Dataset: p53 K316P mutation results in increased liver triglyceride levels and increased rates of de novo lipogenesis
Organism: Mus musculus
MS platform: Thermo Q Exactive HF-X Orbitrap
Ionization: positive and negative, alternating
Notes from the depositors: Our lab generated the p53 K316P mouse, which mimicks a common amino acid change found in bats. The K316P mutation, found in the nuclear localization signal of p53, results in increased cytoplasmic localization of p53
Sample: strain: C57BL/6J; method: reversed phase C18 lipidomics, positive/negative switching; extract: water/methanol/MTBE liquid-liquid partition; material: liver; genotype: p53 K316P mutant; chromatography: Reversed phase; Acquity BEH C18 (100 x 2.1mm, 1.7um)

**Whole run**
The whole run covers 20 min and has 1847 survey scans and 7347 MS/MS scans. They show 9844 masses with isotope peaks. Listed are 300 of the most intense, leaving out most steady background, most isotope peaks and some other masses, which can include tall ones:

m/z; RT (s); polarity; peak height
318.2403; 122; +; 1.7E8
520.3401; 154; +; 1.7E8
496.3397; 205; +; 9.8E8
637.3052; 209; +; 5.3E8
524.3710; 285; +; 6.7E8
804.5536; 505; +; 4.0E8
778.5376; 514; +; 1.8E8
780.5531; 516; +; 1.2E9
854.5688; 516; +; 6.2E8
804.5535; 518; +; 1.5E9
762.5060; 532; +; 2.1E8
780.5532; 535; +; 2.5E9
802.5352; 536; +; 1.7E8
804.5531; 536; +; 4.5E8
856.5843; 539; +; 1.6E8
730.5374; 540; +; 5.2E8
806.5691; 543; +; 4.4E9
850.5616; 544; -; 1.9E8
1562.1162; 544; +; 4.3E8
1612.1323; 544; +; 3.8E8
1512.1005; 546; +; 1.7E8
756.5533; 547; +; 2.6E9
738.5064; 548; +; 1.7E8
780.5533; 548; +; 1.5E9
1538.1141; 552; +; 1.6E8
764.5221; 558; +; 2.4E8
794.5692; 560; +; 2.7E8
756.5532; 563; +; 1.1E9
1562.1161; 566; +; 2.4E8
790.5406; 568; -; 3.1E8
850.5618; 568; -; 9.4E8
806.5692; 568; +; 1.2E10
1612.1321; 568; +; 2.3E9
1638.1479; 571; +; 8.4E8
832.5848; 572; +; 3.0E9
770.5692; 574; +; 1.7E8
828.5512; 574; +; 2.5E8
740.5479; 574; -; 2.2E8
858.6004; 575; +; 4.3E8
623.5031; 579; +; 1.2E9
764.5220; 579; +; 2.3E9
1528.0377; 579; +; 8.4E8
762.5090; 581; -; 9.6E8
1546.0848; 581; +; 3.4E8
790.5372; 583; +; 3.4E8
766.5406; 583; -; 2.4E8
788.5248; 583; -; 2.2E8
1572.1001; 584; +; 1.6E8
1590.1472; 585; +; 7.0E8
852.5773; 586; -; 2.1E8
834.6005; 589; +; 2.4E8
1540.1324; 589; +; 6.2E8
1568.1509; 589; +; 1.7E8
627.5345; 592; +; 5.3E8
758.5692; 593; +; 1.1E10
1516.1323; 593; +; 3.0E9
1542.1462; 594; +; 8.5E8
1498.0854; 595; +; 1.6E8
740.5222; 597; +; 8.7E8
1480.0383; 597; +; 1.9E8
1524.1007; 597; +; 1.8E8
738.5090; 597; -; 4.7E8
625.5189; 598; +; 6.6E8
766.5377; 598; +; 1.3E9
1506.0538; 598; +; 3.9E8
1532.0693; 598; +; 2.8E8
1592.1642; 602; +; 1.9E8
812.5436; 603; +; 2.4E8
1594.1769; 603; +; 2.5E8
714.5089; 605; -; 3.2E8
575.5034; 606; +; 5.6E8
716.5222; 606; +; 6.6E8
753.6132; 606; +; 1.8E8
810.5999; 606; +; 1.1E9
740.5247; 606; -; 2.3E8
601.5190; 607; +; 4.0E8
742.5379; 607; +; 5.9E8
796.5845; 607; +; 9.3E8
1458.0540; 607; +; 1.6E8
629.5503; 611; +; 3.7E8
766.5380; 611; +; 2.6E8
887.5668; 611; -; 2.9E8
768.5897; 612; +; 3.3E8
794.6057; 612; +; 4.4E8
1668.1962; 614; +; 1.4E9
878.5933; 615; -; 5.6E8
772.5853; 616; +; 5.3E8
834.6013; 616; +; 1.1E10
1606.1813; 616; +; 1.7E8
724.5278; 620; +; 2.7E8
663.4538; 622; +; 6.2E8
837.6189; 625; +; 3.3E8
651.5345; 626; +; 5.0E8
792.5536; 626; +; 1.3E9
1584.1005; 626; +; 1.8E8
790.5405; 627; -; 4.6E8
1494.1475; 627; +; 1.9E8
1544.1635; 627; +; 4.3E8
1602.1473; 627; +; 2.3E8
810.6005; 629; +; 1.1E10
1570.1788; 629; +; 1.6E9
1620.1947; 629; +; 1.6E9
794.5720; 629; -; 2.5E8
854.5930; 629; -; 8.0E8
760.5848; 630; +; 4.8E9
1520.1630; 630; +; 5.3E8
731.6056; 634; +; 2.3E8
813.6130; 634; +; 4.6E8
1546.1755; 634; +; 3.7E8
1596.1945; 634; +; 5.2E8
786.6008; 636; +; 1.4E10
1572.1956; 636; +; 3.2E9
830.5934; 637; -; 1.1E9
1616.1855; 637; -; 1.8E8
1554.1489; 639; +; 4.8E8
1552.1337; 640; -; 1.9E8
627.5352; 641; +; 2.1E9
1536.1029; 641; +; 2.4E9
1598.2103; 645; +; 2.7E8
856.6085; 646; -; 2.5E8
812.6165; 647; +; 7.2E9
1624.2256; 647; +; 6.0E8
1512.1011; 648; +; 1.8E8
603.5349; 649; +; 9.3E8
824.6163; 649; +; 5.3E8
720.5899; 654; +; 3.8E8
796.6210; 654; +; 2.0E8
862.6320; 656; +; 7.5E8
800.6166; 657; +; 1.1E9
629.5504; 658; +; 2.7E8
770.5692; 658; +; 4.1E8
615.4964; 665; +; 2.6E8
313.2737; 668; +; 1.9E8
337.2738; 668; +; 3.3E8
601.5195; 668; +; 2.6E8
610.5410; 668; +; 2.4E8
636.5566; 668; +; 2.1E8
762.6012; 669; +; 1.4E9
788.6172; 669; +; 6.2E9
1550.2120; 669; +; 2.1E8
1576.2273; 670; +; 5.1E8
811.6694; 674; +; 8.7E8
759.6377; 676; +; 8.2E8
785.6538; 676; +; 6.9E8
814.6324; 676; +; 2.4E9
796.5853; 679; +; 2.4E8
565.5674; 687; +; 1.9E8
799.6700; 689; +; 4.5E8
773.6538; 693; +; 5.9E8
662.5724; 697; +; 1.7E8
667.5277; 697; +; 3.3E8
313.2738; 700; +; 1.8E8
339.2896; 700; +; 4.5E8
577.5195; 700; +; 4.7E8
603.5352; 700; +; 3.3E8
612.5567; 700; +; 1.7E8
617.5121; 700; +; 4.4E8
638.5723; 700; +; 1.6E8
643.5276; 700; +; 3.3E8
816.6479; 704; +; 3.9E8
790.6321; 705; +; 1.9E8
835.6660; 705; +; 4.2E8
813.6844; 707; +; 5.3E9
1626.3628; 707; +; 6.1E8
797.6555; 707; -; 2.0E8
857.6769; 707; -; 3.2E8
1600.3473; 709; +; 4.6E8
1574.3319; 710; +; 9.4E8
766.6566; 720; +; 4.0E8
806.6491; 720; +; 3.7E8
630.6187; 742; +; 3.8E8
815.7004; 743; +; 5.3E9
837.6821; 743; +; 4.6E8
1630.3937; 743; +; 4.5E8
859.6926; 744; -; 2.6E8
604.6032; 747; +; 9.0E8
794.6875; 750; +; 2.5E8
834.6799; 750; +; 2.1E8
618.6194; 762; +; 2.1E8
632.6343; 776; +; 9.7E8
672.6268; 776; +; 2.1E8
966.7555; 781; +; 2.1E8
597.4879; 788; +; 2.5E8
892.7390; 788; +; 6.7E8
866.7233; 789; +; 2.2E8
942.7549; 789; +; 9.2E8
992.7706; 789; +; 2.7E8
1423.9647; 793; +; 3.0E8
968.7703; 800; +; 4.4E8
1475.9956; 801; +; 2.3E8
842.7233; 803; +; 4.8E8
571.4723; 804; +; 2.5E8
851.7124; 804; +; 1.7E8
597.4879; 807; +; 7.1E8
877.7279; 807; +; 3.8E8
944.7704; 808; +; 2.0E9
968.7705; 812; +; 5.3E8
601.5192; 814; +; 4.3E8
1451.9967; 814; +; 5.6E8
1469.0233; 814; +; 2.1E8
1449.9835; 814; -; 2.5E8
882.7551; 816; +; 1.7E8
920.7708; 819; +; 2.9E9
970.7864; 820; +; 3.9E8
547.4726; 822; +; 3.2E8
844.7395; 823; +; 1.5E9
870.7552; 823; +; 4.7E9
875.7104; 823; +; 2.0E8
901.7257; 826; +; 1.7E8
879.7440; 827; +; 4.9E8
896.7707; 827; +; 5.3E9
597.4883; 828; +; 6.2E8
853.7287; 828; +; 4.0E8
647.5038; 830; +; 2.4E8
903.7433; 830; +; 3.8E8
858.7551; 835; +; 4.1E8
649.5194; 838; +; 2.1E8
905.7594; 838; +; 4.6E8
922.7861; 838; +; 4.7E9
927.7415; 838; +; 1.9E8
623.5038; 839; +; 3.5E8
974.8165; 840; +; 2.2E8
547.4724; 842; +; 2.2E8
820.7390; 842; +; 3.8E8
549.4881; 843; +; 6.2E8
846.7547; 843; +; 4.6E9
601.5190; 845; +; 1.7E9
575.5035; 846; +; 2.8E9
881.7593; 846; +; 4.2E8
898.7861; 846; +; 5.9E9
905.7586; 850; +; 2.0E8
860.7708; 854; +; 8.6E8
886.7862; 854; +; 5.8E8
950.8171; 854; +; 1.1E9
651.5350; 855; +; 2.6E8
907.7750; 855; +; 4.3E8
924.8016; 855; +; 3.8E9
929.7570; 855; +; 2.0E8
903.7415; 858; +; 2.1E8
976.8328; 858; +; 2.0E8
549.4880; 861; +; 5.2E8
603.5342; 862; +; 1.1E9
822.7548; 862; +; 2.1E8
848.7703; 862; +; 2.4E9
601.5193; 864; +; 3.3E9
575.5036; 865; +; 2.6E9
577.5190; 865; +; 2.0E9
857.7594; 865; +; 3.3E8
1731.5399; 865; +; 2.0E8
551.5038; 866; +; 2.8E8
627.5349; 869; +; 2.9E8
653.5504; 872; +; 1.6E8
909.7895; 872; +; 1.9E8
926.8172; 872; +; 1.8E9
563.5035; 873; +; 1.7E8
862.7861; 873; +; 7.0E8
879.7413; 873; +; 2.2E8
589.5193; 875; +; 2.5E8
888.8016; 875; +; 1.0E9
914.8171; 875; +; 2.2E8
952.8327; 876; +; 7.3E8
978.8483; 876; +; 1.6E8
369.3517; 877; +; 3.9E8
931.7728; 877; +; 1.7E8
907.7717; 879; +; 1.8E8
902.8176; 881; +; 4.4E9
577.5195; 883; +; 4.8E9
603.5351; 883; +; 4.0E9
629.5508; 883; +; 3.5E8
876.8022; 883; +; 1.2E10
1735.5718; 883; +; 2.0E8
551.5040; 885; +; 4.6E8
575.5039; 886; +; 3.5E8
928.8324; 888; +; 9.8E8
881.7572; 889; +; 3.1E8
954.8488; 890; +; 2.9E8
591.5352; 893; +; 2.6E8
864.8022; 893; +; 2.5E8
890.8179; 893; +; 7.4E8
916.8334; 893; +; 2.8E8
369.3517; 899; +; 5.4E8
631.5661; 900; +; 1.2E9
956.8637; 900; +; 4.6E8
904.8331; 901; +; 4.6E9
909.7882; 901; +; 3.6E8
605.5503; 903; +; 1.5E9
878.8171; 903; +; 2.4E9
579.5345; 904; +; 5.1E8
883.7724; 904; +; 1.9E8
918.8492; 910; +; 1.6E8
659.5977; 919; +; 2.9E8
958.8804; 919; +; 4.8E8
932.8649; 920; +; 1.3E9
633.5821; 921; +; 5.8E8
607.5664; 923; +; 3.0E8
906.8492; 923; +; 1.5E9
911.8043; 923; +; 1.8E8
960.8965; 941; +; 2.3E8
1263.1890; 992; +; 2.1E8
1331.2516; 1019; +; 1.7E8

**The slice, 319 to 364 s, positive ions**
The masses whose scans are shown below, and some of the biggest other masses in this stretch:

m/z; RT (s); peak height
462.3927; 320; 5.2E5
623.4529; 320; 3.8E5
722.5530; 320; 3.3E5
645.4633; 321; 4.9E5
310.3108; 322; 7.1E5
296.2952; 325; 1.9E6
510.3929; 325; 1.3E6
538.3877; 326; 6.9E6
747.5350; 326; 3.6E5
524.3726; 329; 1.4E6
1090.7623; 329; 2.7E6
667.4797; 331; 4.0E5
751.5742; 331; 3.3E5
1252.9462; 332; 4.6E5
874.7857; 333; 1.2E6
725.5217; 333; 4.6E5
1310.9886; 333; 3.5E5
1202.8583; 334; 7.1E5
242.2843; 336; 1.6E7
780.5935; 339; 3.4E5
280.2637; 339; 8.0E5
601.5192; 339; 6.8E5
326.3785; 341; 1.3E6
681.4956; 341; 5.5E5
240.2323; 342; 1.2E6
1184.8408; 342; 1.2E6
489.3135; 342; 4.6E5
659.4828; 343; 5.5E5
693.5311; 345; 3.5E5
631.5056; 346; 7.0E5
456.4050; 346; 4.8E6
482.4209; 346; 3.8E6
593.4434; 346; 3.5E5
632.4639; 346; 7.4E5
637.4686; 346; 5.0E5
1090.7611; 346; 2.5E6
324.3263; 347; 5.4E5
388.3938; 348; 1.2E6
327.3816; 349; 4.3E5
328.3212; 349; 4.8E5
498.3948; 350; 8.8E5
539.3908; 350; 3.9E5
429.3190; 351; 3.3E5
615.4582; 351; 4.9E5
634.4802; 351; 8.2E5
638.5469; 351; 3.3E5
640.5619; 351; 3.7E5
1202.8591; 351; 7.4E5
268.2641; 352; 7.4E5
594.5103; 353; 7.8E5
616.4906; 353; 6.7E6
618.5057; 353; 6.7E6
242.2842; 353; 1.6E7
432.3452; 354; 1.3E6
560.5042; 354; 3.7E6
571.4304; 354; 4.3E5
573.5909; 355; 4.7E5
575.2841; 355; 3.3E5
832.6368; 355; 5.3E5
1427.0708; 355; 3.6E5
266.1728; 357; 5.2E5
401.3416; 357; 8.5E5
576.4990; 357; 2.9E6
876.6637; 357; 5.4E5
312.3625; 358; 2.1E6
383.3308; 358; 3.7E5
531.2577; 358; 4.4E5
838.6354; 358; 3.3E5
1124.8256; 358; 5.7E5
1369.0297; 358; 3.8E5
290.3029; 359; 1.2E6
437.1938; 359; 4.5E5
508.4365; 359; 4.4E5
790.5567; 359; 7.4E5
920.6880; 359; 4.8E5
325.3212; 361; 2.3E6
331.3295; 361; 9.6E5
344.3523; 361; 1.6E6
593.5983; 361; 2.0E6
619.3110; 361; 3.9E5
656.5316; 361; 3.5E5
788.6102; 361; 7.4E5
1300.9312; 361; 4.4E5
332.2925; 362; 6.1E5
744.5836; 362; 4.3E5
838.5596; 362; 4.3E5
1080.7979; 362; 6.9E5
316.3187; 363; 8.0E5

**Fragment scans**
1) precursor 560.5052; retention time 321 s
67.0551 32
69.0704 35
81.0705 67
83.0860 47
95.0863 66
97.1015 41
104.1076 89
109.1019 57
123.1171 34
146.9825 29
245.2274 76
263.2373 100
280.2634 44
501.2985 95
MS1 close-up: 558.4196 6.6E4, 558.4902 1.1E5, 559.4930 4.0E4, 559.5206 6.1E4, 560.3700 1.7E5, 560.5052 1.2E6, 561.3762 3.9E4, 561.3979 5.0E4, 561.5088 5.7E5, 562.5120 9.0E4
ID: Composition C36H66NO3+; not identified further. Confidence 0.94.
Fragment ions: 280.2634: C18H34NO+; 263.2373: C18H31O+; 245.2274: C18H29+; 123.1171: C9H15+; 109.1019: C8H13+; 104.1076: C5H14NO+; 97.1015: C7H13+; 95.0863: C7H11+; 83.0860: C6H11+; 81.0705: C6H9+; 69.0704: C5H9+; 67.0551: C5H7+

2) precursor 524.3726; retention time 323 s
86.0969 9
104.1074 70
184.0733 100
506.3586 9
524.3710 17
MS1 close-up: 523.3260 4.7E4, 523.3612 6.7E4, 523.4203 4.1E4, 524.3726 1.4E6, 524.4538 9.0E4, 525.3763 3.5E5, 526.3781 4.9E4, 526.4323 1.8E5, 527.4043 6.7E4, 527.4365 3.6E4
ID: lysophosphatidylcholine; LPC 18:0; C26H54NO7P; [M+H]+.
Fragment ions: 524.3710: C26H55NO7P+ (precursor); 184.0733: C5H15NO4P+; 104.1074: C5H14NO+; 86.0969: C5H12N+

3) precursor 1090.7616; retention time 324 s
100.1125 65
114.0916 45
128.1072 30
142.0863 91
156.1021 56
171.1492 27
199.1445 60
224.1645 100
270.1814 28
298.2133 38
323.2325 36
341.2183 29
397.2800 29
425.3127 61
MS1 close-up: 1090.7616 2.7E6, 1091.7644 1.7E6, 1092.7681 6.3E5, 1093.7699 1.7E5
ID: C55H100N11O11+; most likely C55H99N11O11 as [M+H]+. No structure assigned. Confidence 0.78.
Fragment ions: 298.2133: C15H28N3O3+; 270.1814: C13H24N3O3+; 224.1645: C13H22NO2+; 199.1445: C10H19N2O2+; 171.1492: C9H19N2O+; 156.1021: C8H14NO2+; 142.0863: C7H12NO2+; 128.1072: C7H14NO+; 114.0916: C6H12NO+; 100.1125: C6H14N+
Ranked candidates for C55H99N11O11 [M+H]+: 0.17 CCC1NC(=O)CN(C)C(=O)C(C(C)C)N(C)C(=O)C(CC(C)C)N(C)C(=O)C(CC(C)C)N(C)C(=O)C(C)NC(=O)C(C)NC(=O)C(CC(C)C)N(C)C(=O)C(C(C)C)NC(=O)C(CC(C)C)N(C)C(=O)CN(C)C1=O; 0.83 something else

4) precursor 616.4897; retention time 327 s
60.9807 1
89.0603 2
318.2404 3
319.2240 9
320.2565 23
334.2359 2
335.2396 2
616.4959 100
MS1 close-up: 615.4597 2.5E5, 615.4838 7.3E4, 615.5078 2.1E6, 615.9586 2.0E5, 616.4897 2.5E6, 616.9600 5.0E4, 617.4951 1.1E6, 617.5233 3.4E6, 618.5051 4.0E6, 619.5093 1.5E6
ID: Small ions: 89.0603 C4H9O2+. Candidate ion formulas, none certain: C33H66N3O7+, score 0.13. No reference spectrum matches.

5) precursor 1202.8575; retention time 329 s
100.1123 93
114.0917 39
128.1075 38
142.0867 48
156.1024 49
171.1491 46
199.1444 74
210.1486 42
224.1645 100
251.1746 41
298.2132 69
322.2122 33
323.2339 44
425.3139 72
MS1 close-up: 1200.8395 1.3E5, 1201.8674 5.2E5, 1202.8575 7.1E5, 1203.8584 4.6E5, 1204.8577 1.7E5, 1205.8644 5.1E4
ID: Small ions: 156.1024 C8H14NO2+, 142.0867 C7H12NO2+, 128.1075 C7H14NO+, 114.0917 C6H12NO+, 100.1123 C6H14N+. Formula: undetermined. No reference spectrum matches.

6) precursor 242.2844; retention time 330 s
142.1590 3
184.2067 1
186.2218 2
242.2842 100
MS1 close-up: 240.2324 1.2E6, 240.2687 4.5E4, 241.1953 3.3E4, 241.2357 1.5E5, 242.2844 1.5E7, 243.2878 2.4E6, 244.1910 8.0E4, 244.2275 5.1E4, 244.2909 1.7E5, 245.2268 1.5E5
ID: Likely Tetrabutylammonium, CCCC[N+](CCCC)(CCCC)CCCC or a close isomer (C16H36N, [M]+). Confidence 0.88. Likely class: Organonitrogen compounds.
Fragment ions: 242.2842: C16H36N+ (precursor); 186.2218: C12H28N+ loss of C4H8; 184.2067: C12H26N+ loss of C4H10; 142.1590: C9H20N+
Ranked candidates for C16H36N [M]+: 0.48 Tetrabutylammonium, CCCC[N+](CCCC)(CCCC)CCCC; 0.52 something else

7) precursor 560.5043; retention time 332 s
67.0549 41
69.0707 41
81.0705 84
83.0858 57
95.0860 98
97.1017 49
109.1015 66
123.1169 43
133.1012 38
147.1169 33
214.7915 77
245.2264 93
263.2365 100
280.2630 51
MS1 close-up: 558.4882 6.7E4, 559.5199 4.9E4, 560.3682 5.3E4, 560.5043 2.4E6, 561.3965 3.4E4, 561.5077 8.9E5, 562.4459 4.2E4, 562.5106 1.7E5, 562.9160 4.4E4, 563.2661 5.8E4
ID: Composition C36H66NO3+; not identified further. Confidence 0.94.
Fragment ions: 245.2264: C18H29+; 147.1169: C11H15+; 133.1012: C10H13+; 123.1169: C9H15+; 109.1015: C8H13+; 97.1017: C7H13+; 95.0860: C7H11+; 83.0858: C6H11+; 81.0705: C6H9+; 69.0707: C5H9+; 67.0549: C5H7+

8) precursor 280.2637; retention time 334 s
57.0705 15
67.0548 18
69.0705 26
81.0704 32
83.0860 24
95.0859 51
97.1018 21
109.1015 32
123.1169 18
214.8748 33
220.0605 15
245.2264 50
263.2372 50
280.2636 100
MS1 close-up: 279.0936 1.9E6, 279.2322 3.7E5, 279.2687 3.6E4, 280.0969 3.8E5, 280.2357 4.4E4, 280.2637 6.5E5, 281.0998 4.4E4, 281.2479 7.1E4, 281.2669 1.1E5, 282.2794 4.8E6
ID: Composition C18H34NO+; not identified further. Confidence 1.00.
Fragment ions: 280.2636: C18H34NO+ (precursor); 263.2372: C18H31O+ loss of NH3; 245.2264: C18H29+ loss of H2O + NH3; 123.1169: C9H15+; 109.1015: C8H13+; 97.1018: C7H13+; 95.0859: C7H11+; 83.0860: C6H11+; 81.0704: C6H9+; 69.0705: C5H9+; 67.0548: C5H7+; 57.0705: C4H9+

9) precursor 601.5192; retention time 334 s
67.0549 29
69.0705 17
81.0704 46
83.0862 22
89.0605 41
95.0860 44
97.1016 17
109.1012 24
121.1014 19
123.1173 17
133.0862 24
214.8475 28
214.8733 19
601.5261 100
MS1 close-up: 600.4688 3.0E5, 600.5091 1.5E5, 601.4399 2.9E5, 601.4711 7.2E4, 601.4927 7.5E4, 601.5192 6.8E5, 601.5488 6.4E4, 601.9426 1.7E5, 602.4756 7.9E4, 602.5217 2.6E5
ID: Small ions: 133.0862 C6H13O3+, 123.1173 C9H15+, 121.1014 C9H13+, 109.1012 C8H13+, 97.1016 C7H13+, 95.0860 C7H11+, 89.0605 C4H9O2+, 83.0862 C6H11+, 81.0704 C6H9+, 69.0705 C5H9+, 67.0549 C5H7+. Possible markers: 133.0862 (polyethylene glycol unit), 89.0605 (polyethylene glycol unit). Formula: undetermined. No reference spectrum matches.

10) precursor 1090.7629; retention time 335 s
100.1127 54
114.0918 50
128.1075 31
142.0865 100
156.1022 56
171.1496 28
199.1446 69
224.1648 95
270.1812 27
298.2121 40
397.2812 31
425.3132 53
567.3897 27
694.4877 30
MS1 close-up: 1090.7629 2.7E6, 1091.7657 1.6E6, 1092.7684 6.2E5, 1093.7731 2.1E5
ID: C55H100N11O11+; most likely C55H99N11O11 as [M+H]+. No structure assigned. Confidence 0.78.
Fragment ions: 224.1648: C13H22NO2+; 199.1446: C10H19N2O2+; 171.1496: C9H19N2O+; 156.1022: C8H14NO2+; 142.0865: C7H12NO2+; 128.1075: C7H14NO+; 114.0918: C6H12NO+; 100.1127: C6H14N+
Ranked candidates for C55H99N11O11 [M+H]+: 0.17 CCC1NC(=O)CN(C)C(=O)C(C(C)C)N(C)C(=O)C(CC(C)C)N(C)C(=O)C(CC(C)C)N(C)C(=O)C(C)NC(=O)C(C)NC(=O)C(CC(C)C)N(C)C(=O)C(C(C)C)NC(=O)C(CC(C)C)N(C)C(=O)CN(C)C1=O; 0.83 something else

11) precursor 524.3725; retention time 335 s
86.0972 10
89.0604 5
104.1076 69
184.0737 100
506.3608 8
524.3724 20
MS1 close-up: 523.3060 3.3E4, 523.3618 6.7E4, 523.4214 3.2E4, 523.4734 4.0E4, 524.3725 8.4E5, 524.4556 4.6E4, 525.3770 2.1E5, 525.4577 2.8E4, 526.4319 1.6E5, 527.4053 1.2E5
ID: lysophosphatidylcholine; LPC 18:0; C26H54NO7P; [M+H]+.
Fragment ions: 524.3724: C26H55NO7P+ (precursor); 506.3608: C26H53NO6P+ loss of H2O; 184.0737: C5H15NO4P+; 104.1076: C5H14NO+; 86.0972: C5H12N+

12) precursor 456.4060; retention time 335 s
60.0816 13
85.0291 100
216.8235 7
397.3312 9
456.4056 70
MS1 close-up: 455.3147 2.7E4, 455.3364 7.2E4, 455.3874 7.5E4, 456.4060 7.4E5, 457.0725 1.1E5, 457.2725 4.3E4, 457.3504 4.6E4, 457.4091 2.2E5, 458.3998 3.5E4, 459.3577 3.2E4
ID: Level 3: CAR 20:0 | C27H53NO4 | [M+H]+.
Fragment ions: 456.4056: C27H54NO4+ (precursor); 397.3312: C24H45O4+ loss of C3H9N; 85.0291: C4H5O2+; 60.0816: C3H10N+

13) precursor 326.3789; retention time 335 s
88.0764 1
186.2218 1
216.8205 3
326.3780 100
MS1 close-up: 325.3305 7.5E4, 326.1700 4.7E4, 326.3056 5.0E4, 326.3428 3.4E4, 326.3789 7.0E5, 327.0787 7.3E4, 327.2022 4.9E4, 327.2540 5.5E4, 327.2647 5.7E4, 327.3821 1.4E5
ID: Tentative composition C22H48N+.

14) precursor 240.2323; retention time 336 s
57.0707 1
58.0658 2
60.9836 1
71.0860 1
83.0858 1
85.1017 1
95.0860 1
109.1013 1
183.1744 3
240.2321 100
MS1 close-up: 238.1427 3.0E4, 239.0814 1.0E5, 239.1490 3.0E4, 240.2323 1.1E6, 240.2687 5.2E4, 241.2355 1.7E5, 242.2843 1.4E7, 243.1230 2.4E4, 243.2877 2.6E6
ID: Composition C15H30NO+; not identified further. Confidence 1.00.
Fragment ions: 240.2321: C15H30NO+ (precursor); 183.1744: C12H23O+ loss of C3H7N; 109.1013: C8H13+; 95.0860: C7H11+; 85.1017: C6H13+; 83.0858: C6H11+; 71.0860: C5H11+; 58.0658: C3H8N+; 57.0707: C4H9+

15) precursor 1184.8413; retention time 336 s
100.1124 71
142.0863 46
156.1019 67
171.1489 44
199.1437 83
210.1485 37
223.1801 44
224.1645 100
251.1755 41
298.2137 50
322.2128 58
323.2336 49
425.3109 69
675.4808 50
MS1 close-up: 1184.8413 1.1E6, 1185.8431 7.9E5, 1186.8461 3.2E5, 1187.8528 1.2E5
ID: Tentatively CC=CCC(C)C=C1C(=O)NC(CC)C(=O)N(C)CC(=O)N(C)C(CC(C)C)C(=O)NC(C(C)C)C(=O)N(C)C(CC(C)C)C(=O)NC(C)C(=O)NC(C)C(=O)N(C)C(CC(C)C)C(=O)N(C)C(CC(C)C)C(=O)N(C)C(C(C)C)C(=O)N1C or a related isomer (C62H109N11O11, [M+H]+). Confidence 0.52.
Fragment ions: 323.2336: C18H31N2O3+; 322.2128: C17H28N3O3+; 298.2137: C15H28N3O3+; 251.1755: C14H23N2O2+; 224.1645: C13H22NO2+; 223.1801: C11H21N5+•; 210.1485: C10H18N4O+•; 156.1019: C8H14NO2+; 142.0863: C7H12NO2+; 100.1124: C6H14N+
Ranked candidates: 0.21 CC=CCC(C)C=C1C(=O)NC(CC)C(=O)N(C)CC(=O)N(C)C(CC(C)C)C(=O)NC(C(C)C)C(=O)N(C)C(CC(C)C)C(=O)NC(C)C(=O)NC(C)C(=O)N(C)C(CC(C)C)C(=O)N(C)C(CC(C)C)C(=O)N(C)C(C(C)C)C(=O)N1C as [M+H]+; 0.05 CC=CCC(C)C1CC(C)C2C(=O)N(C)C1C(=O)NC(CC)C(=O)N(C)CC(=O)N(C)C(CC(C)C)C(=O)NC(C(C)C)C(=O)N(C)C(CC(C)C)C(=O)NC(C)C(=O)NC(C)C(=O)N(C)C(CC(C)C)C(=O)N(C)C(CC(C)C)C(=O)N2C as [M+H]+; 0.03 Isocyclosporin A, CC=CCC(C)C1OC(=O)C(C(C)C)N(C)C(=O)C(CC(C)C)N(C)C(=O)C(CC(C)C)N(C)C(=O)C(C)NC(=O)C(C)NC(=O)C(CC(C)C)N(C)C(=O)C(C(C)C)NC(=O)C(CC(C)C)N(C)C(=O)CN(C)C(=O)C(CC)NC(=O)C1NC as [M+H-H2O]+; 0.71 something else

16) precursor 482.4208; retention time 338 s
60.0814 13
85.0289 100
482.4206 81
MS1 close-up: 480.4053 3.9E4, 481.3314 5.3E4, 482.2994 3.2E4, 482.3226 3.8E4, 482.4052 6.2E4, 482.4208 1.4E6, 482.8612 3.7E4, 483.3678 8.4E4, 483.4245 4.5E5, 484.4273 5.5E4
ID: Lipid: CAR 22:1 (C29H55NO4, [M+H]+).
Fragment ions: 482.4206: C29H56NO4+ (precursor); 85.0289: C4H5O2+; 60.0814: C3H10N+

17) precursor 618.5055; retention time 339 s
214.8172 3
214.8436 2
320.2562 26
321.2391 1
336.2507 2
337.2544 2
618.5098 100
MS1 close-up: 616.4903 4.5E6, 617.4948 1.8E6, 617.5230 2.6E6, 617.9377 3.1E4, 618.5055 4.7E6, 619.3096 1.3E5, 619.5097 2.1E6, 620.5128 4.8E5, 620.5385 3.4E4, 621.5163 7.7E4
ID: Candidate ion formulas, none certain: C33H68N3O7+, score 0.10. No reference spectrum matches.

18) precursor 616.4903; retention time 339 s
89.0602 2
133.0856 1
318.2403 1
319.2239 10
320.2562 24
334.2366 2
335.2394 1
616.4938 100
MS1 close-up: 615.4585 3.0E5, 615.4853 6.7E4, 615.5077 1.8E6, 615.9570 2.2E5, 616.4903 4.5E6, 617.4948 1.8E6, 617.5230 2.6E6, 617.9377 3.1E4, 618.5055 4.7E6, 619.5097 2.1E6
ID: Small ions: 89.0602 C4H9O2+. Candidate ion formulas, none certain: C33H66N3O7+, score 0.10. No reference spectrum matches.

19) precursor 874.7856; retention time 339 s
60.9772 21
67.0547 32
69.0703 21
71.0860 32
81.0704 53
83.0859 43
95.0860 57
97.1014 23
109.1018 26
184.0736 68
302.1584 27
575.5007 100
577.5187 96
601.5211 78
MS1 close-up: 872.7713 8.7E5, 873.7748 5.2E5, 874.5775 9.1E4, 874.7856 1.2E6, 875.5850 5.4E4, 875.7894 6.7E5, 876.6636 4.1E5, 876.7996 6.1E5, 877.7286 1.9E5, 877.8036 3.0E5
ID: Small ions: 109.1018 C8H13+, 97.1014 C7H13+, 95.0860 C7H11+, 83.0859 C6H11+, 81.0704 C6H9+, 71.0860 C5H11+, 69.0703 C5H9+, 67.0547 C5H7+. Formula: undetermined. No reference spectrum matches.

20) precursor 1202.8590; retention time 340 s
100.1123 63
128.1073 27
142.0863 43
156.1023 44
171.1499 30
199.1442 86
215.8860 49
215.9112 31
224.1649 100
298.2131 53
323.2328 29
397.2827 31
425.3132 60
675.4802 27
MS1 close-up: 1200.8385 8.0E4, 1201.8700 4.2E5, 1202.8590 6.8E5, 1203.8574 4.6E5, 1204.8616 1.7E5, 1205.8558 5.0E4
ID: Small ions: 171.1499 C9H19N2O+, 156.1023 C8H14NO2+, 128.1073 C7H14NO+, 100.1123 C6H14N+. Formula: undetermined. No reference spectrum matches.

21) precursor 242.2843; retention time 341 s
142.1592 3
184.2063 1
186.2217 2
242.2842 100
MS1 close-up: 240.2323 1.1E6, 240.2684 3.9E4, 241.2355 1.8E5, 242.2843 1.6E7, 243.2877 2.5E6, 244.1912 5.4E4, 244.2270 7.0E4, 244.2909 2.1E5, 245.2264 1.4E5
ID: Likely Tetrabutylammonium, CCCC[N+](CCCC)(CCCC)CCCC or a close isomer (C16H36N, [M]+). Confidence 0.88. Likely class: Organonitrogen compounds.
Fragment ions: 242.2842: C16H36N+ (precursor); 186.2217: C12H28N+ loss of C4H8; 184.2063: C12H26N+ loss of C4H10; 142.1592: C9H20N+
Ranked candidates for C16H36N [M]+: 0.48 Tetrabutylammonium, CCCC[N+](CCCC)(CCCC)CCCC; 0.52 something else

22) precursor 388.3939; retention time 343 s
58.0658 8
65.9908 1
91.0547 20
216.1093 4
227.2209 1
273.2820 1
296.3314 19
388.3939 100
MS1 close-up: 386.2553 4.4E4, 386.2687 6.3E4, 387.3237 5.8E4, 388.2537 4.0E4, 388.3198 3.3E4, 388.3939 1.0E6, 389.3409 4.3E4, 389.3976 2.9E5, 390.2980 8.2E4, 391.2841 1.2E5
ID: Composition C27H50N+; not identified further. Confidence 1.00. Likely class: Benzene and substituted derivatives.
Fragment ions: 388.3939: C27H50N+ (precursor); 296.3314: C20H42N+ loss of C7H8; 91.0547: C7H7+; 58.0658: C3H8N+

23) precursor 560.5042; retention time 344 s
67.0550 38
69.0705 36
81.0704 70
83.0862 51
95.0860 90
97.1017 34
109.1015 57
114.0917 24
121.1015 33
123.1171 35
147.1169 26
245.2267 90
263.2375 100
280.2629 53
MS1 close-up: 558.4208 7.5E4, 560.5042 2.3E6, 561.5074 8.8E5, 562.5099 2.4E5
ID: Composition C36H66NO3+; not identified further. Confidence 0.94.
Fragment ions: 263.2375: C18H31O+; 245.2267: C18H29+; 147.1169: C11H15+; 123.1171: C9H15+; 121.1015: C9H13+; 114.0917: C6H12NO+; 109.1015: C8H13+; 97.1017: C7H13+; 95.0860: C7H11+; 83.0862: C6H11+; 81.0704: C6H9+; 69.0705: C5H9+; 67.0550: C5H7+

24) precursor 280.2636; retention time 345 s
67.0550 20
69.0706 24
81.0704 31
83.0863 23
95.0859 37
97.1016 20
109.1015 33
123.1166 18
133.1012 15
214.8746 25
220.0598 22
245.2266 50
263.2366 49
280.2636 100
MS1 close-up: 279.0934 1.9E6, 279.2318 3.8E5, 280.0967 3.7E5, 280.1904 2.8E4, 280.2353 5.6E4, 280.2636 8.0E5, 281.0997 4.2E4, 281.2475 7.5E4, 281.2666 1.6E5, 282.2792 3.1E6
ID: Probably FA 18:2 amide, C18H33NO, as [M+H]+. Confidence 0.83.
Fragment ions: 280.2636: C18H34NO+ (precursor); 245.2266: C18H29+ loss of H2O + NH3; 133.1012: C10H13+; 123.1166: C9H15+; 109.1015: C8H13+; 97.1016: C7H13+; 95.0859: C7H11+; 83.0863: C6H11+; 81.0704: C6H9+; 69.0706: C5H9+; 67.0550: C5H7+

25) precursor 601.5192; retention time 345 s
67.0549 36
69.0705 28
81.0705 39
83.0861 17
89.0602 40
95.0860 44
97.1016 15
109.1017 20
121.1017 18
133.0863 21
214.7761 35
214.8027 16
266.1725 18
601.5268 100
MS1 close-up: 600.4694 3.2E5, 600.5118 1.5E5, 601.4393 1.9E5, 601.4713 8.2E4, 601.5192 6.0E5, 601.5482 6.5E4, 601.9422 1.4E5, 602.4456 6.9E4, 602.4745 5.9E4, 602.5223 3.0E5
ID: Small ions: 133.0863 C6H13O3+, 121.1017 C9H13+, 109.1017 C8H13+, 97.1016 C7H13+, 95.0860 C7H11+, 89.0602 C4H9O2+, 83.0861 C6H11+, 81.0705 C6H9+, 69.0705 C5H9+, 67.0549 C5H7+. Possible markers: 133.0863 (polyethylene glycol unit), 89.0602 (polyethylene glycol unit). Formula: undetermined. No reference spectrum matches.

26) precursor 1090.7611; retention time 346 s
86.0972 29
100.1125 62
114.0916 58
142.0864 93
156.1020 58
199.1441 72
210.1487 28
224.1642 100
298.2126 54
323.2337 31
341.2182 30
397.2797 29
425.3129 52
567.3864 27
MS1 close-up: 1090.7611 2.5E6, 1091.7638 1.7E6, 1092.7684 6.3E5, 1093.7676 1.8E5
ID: C55H100N11O11+; most likely C55H99N11O11 as [M+H]+. No structure assigned. Confidence 0.78.
Fragment ions: 323.2337: C18H31N2O3+; 298.2126: C15H28N3O3+; 224.1642: C11H20N4O+•; 199.1441: C10H19N2O2+; 156.1020: C8H14NO2+; 142.0864: C7H12NO2+; 114.0916: C6H12NO+; 100.1125: C6H14N+; 86.0972: C5H12N+
Ranked candidates for C55H99N11O11 [M+H]+: 0.17 CCC1NC(=O)CN(C)C(=O)C(C(C)C)N(C)C(=O)C(CC(C)C)N(C)C(=O)C(CC(C)C)N(C)C(=O)C(C)NC(=O)C(C)NC(=O)C(CC(C)C)N(C)C(=O)C(C(C)C)NC(=O)C(CC(C)C)N(C)C(=O)CN(C)C1=O; 0.83 something else

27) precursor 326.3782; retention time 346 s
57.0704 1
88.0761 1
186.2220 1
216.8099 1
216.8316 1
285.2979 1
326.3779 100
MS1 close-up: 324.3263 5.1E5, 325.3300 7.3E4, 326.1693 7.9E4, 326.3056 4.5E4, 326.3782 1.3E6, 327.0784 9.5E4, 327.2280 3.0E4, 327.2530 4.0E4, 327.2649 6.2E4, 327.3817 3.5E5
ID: Composition C22H48N+; not identified further.

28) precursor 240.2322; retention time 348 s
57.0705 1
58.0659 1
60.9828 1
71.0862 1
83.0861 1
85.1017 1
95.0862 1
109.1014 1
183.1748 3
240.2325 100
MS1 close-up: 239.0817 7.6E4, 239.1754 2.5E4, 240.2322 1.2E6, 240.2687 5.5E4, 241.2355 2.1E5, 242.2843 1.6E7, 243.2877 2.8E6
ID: Composition C15H30NO+; not identified further. Confidence 1.00.
Fragment ions: 240.2325: C15H30NO+ (precursor); 183.1748: C12H23O+ loss of C3H7N; 109.1014: C8H13+; 95.0862: C7H11+; 85.1017: C6H13+; 83.0861: C6H11+; 71.0862: C5H11+; 58.0659: C3H8N+; 57.0705: C4H9+

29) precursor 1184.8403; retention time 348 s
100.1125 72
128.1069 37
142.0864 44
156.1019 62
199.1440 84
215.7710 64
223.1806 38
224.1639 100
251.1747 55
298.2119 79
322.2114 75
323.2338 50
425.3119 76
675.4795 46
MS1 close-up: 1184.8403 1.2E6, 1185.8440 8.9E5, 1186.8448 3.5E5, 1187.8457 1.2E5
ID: Tentatively CC=CCC(C)C=C1C(=O)NC(CC)C(=O)N(C)CC(=O)N(C)C(CC(C)C)C(=O)NC(C(C)C)C(=O)N(C)C(CC(C)C)C(=O)NC(C)C(=O)NC(C)C(=O)N(C)C(CC(C)C)C(=O)N(C)C(CC(C)C)C(=O)N(C)C(C(C)C)C(=O)N1C or a related isomer (C62H109N11O11, [M+H]+). Confidence 0.52.
Fragment ions: 323.2338: C18H31N2O3+; 322.2114: C13H24N9O+; 298.2119: C11H24N9O+; 224.1639: C11H20N4O+•; 223.1806: C13H23N2O+; 199.1440: C10H19N2O2+; 156.1019: C8H14NO2+; 142.0864: C7H12NO2+; 128.1069: C7H14NO+; 100.1125: C6H14N+
Ranked candidates: 0.21 CC=CCC(C)C=C1C(=O)NC(CC)C(=O)N(C)CC(=O)N(C)C(CC(C)C)C(=O)NC(C(C)C)C(=O)N(C)C(CC(C)C)C(=O)NC(C)C(=O)NC(C)C(=O)N(C)C(CC(C)C)C(=O)N(C)C(CC(C)C)C(=O)N(C)C(C(C)C)C(=O)N1C as [M+H]+; 0.05 CC=CCC(C)C1CC(C)C2C(=O)N(C)C1C(=O)NC(CC)C(=O)N(C)CC(=O)N(C)C(CC(C)C)C(=O)NC(C(C)C)C(=O)N(C)C(CC(C)C)C(=O)NC(C)C(=O)NC(C)C(=O)N(C)C(CC(C)C)C(=O)N(C)C(CC(C)C)C(=O)N2C as [M+H]+; 0.03 Isocyclosporin A, CC=CCC(C)C1OC(=O)C(C(C)C)N(C)C(=O)C(CC(C)C)N(C)C(=O)C(CC(C)C)N(C)C(=O)C(C)NC(=O)C(C)NC(=O)C(CC(C)C)N(C)C(=O)C(C(C)C)NC(=O)C(CC(C)C)N(C)C(=O)CN(C)C(=O)C(CC)NC(=O)C1NC as [M+H-H2O]+; 0.71 something else

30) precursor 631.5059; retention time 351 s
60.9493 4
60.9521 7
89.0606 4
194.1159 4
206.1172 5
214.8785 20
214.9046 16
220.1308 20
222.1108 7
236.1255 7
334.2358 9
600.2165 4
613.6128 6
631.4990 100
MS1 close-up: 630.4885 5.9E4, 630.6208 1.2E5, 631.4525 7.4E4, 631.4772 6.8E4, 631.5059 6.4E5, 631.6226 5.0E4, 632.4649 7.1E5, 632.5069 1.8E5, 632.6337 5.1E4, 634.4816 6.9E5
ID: Small ions: 89.0606 C4H9O2+. Possible markers: 89.0606 (polyethylene glycol unit). Formula: undetermined. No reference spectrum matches.

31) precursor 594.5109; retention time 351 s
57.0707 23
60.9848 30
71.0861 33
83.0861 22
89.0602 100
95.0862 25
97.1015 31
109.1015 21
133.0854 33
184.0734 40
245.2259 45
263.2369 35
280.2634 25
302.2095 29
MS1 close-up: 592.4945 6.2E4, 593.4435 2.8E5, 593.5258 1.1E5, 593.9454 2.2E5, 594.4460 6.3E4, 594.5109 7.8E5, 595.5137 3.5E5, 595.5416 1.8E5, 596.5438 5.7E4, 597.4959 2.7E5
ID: Small ions: 109.1015 C8H13+, 97.1015 C7H13+, 95.0862 C7H11+, 89.0602 C4H9O2+, 83.0861 C6H11+, 71.0861 C5H11+, 57.0707 C4H9+. Possible markers: 89.0602 (polyethylene glycol unit). Formula: undetermined. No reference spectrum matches.

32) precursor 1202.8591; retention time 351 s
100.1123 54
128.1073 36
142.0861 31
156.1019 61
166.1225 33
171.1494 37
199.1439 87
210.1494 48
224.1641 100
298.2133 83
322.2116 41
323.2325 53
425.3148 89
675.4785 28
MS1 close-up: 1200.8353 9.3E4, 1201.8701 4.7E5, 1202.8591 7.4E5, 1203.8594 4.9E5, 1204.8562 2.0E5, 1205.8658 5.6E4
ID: Small ions: 128.1073 C7H14NO+, 100.1123 C6H14N+. Formula: undetermined. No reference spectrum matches.

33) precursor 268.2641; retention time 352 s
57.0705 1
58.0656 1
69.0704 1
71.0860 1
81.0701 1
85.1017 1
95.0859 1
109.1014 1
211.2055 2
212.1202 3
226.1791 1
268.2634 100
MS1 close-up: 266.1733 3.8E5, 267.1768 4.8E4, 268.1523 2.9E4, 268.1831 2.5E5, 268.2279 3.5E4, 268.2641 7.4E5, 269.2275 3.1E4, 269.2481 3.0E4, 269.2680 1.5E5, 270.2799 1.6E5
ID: Composition C17H34NO+; not identified further. Confidence 1.00.
Fragment ions: 268.2634: C17H34NO+ (precursor); 211.2055: C14H27O+ loss of C3H7N; 109.1014: C8H13+; 95.0859: C7H11+; 85.1017: C6H13+; 81.0701: C6H9+; 71.0860: C5H11+; 69.0704: C5H9+; 58.0656: C3H8N+; 57.0705: C4H9+

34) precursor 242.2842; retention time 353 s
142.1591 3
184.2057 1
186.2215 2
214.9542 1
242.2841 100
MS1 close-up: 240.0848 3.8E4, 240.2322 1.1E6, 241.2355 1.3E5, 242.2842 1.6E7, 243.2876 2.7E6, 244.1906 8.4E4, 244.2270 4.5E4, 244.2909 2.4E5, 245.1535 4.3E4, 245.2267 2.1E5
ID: Likely Tetrabutylammonium, CCCC[N+](CCCC)(CCCC)CCCC or a close isomer (C16H36N, [M]+). Confidence 0.89. Likely class: Organonitrogen compounds.
Fragment ions: 242.2841: C16H36N+ (precursor); 186.2215: C12H28N+ loss of C4H8; 184.2057: C12H26N+ loss of C4H10; 142.1591: C9H20N+
Ranked candidates for C16H36N [M]+: 0.40 Tetrabutylammonium, CCCC[N+](CCCC)(CCCC)CCCC; 0.60 something else

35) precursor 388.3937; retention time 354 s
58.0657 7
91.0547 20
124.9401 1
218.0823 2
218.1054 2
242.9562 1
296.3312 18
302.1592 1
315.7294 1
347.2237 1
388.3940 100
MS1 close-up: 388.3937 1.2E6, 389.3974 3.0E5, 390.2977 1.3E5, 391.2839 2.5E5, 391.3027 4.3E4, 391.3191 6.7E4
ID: N-Benzyldimethylstearyl ammonium, CCCCCCCCCCCCCCCCCC[N+](C)(C)Cc1ccccc1 or a close isomer (C27H50N, [M]+). Confidence 0.96. Likely class: Benzene and substituted derivatives.
Fragment ions: 388.3940: C27H50N+ (precursor); 296.3312: C20H42N+ loss of C7H8; 91.0547: C7H7+; 58.0657: C3H8N+

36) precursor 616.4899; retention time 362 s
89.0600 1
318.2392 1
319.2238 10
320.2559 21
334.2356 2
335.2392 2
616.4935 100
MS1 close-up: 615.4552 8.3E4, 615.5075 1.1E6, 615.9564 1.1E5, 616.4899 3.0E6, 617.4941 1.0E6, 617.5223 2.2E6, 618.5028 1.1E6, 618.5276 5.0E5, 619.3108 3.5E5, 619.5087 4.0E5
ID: Small ions: 89.0600 C4H9O2+. Candidate ion formulas, none certain: C33H66N3O7+, score 0.15. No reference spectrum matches.

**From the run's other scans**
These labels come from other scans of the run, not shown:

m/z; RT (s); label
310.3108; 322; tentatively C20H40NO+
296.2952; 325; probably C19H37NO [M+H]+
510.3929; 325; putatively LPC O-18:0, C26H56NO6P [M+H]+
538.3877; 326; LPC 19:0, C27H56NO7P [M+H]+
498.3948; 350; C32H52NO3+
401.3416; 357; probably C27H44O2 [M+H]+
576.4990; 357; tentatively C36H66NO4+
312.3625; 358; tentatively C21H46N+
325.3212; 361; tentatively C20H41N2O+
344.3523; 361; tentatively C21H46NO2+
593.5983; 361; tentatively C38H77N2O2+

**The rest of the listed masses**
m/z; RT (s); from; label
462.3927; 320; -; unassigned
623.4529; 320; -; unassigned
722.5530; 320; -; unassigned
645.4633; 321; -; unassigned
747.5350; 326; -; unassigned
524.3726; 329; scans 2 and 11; LPC 18:0, C26H54NO7P [M+H]+
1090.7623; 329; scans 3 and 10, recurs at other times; probably C55H99N11O11 [M+H]+ (perhaps background, or a peak's tail)
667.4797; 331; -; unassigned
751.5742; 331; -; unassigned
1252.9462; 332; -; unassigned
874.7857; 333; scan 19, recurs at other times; unassigned (perhaps background, or a peak's tail)
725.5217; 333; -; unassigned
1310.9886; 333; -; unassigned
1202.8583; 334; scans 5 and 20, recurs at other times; unassigned (perhaps background, or a peak's tail)
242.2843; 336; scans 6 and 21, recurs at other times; likely Tetrabutylammonium or an isomer, C16H36N [M]+, usually a lab contaminant (perhaps background, or a peak's tail)
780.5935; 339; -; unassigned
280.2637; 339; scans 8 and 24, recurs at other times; likely FA 18:2 amide, C18H33NO [M+H]+ (perhaps background, or a peak's tail)
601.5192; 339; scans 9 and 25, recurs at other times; unassigned (perhaps background, or a peak's tail)
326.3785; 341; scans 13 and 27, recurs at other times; tentatively C22H48N+ (perhaps background, or a peak's tail)
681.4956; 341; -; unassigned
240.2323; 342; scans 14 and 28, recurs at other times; C15H30NO+ (perhaps background, or a peak's tail)
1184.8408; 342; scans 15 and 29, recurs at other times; tentatively CC=CCC(C)C=C1C(=O)NC(CC)C(=O)N(C)CC(=O)N(C)C(CC(C)C)C(=O)NC(C(C)C)C(=O)N(C)C(CC(C)C)C(=O)NC(C)C(=O)NC(C)C(=O)N(C)C(CC(C)C)C(=O)N(C)C(CC(C)C)C(=O)N(C)C(C(C)C)C(=O)N1C or an isomer, C62H109N11O11 [M+H]+ (perhaps background, or a peak's tail)
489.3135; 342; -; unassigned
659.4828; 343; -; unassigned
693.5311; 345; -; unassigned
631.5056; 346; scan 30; unassigned
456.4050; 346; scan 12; CAR 20:0, C27H53NO4 [M+H]+
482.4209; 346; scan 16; CAR 22:1, C29H55NO4 [M+H]+
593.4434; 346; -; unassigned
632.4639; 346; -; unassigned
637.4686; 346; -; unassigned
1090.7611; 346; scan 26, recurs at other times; probably C55H99N11O11 [M+H]+ (perhaps background, or a peak's tail)
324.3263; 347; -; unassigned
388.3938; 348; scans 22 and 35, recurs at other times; N-Benzyldimethylstearyl ammonium or an isomer, C27H50N [M]+, usually a lab contaminant (perhaps background, or a peak's tail)
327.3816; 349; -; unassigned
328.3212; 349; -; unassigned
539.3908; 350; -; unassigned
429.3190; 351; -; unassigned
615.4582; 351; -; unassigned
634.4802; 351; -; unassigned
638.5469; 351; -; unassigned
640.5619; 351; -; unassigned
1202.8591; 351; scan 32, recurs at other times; unassigned (perhaps background, or a peak's tail)
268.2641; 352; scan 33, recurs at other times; C17H34NO+ (perhaps background, or a peak's tail)
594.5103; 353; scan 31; unassigned
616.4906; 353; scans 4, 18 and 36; unassigned
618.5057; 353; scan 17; unassigned
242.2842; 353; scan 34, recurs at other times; likely Tetrabutylammonium or an isomer, C16H36N [M]+, usually a lab contaminant (perhaps background, or a peak's tail)
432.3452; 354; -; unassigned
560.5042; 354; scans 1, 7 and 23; C36H66NO3+
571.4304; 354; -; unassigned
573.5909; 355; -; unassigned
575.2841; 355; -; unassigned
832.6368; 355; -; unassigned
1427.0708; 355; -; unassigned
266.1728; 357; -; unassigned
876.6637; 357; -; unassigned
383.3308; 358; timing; probably [M+H-H2O]+ of the molecule that gives 401.3416 (C27H44O2)
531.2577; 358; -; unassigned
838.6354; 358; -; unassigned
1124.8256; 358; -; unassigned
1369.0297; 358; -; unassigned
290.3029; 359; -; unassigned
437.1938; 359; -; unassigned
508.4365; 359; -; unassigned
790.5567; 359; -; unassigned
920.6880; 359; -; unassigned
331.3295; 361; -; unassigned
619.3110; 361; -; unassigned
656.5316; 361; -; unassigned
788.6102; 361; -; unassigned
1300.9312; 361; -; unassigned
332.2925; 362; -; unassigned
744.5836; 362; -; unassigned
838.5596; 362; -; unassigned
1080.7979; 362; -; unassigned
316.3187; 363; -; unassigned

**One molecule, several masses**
- At 357 s, 2 masses probably come from one molecule, C27H44O2: 401.3416 [M+H]+ and 383.3308 [M+H-H2O]+.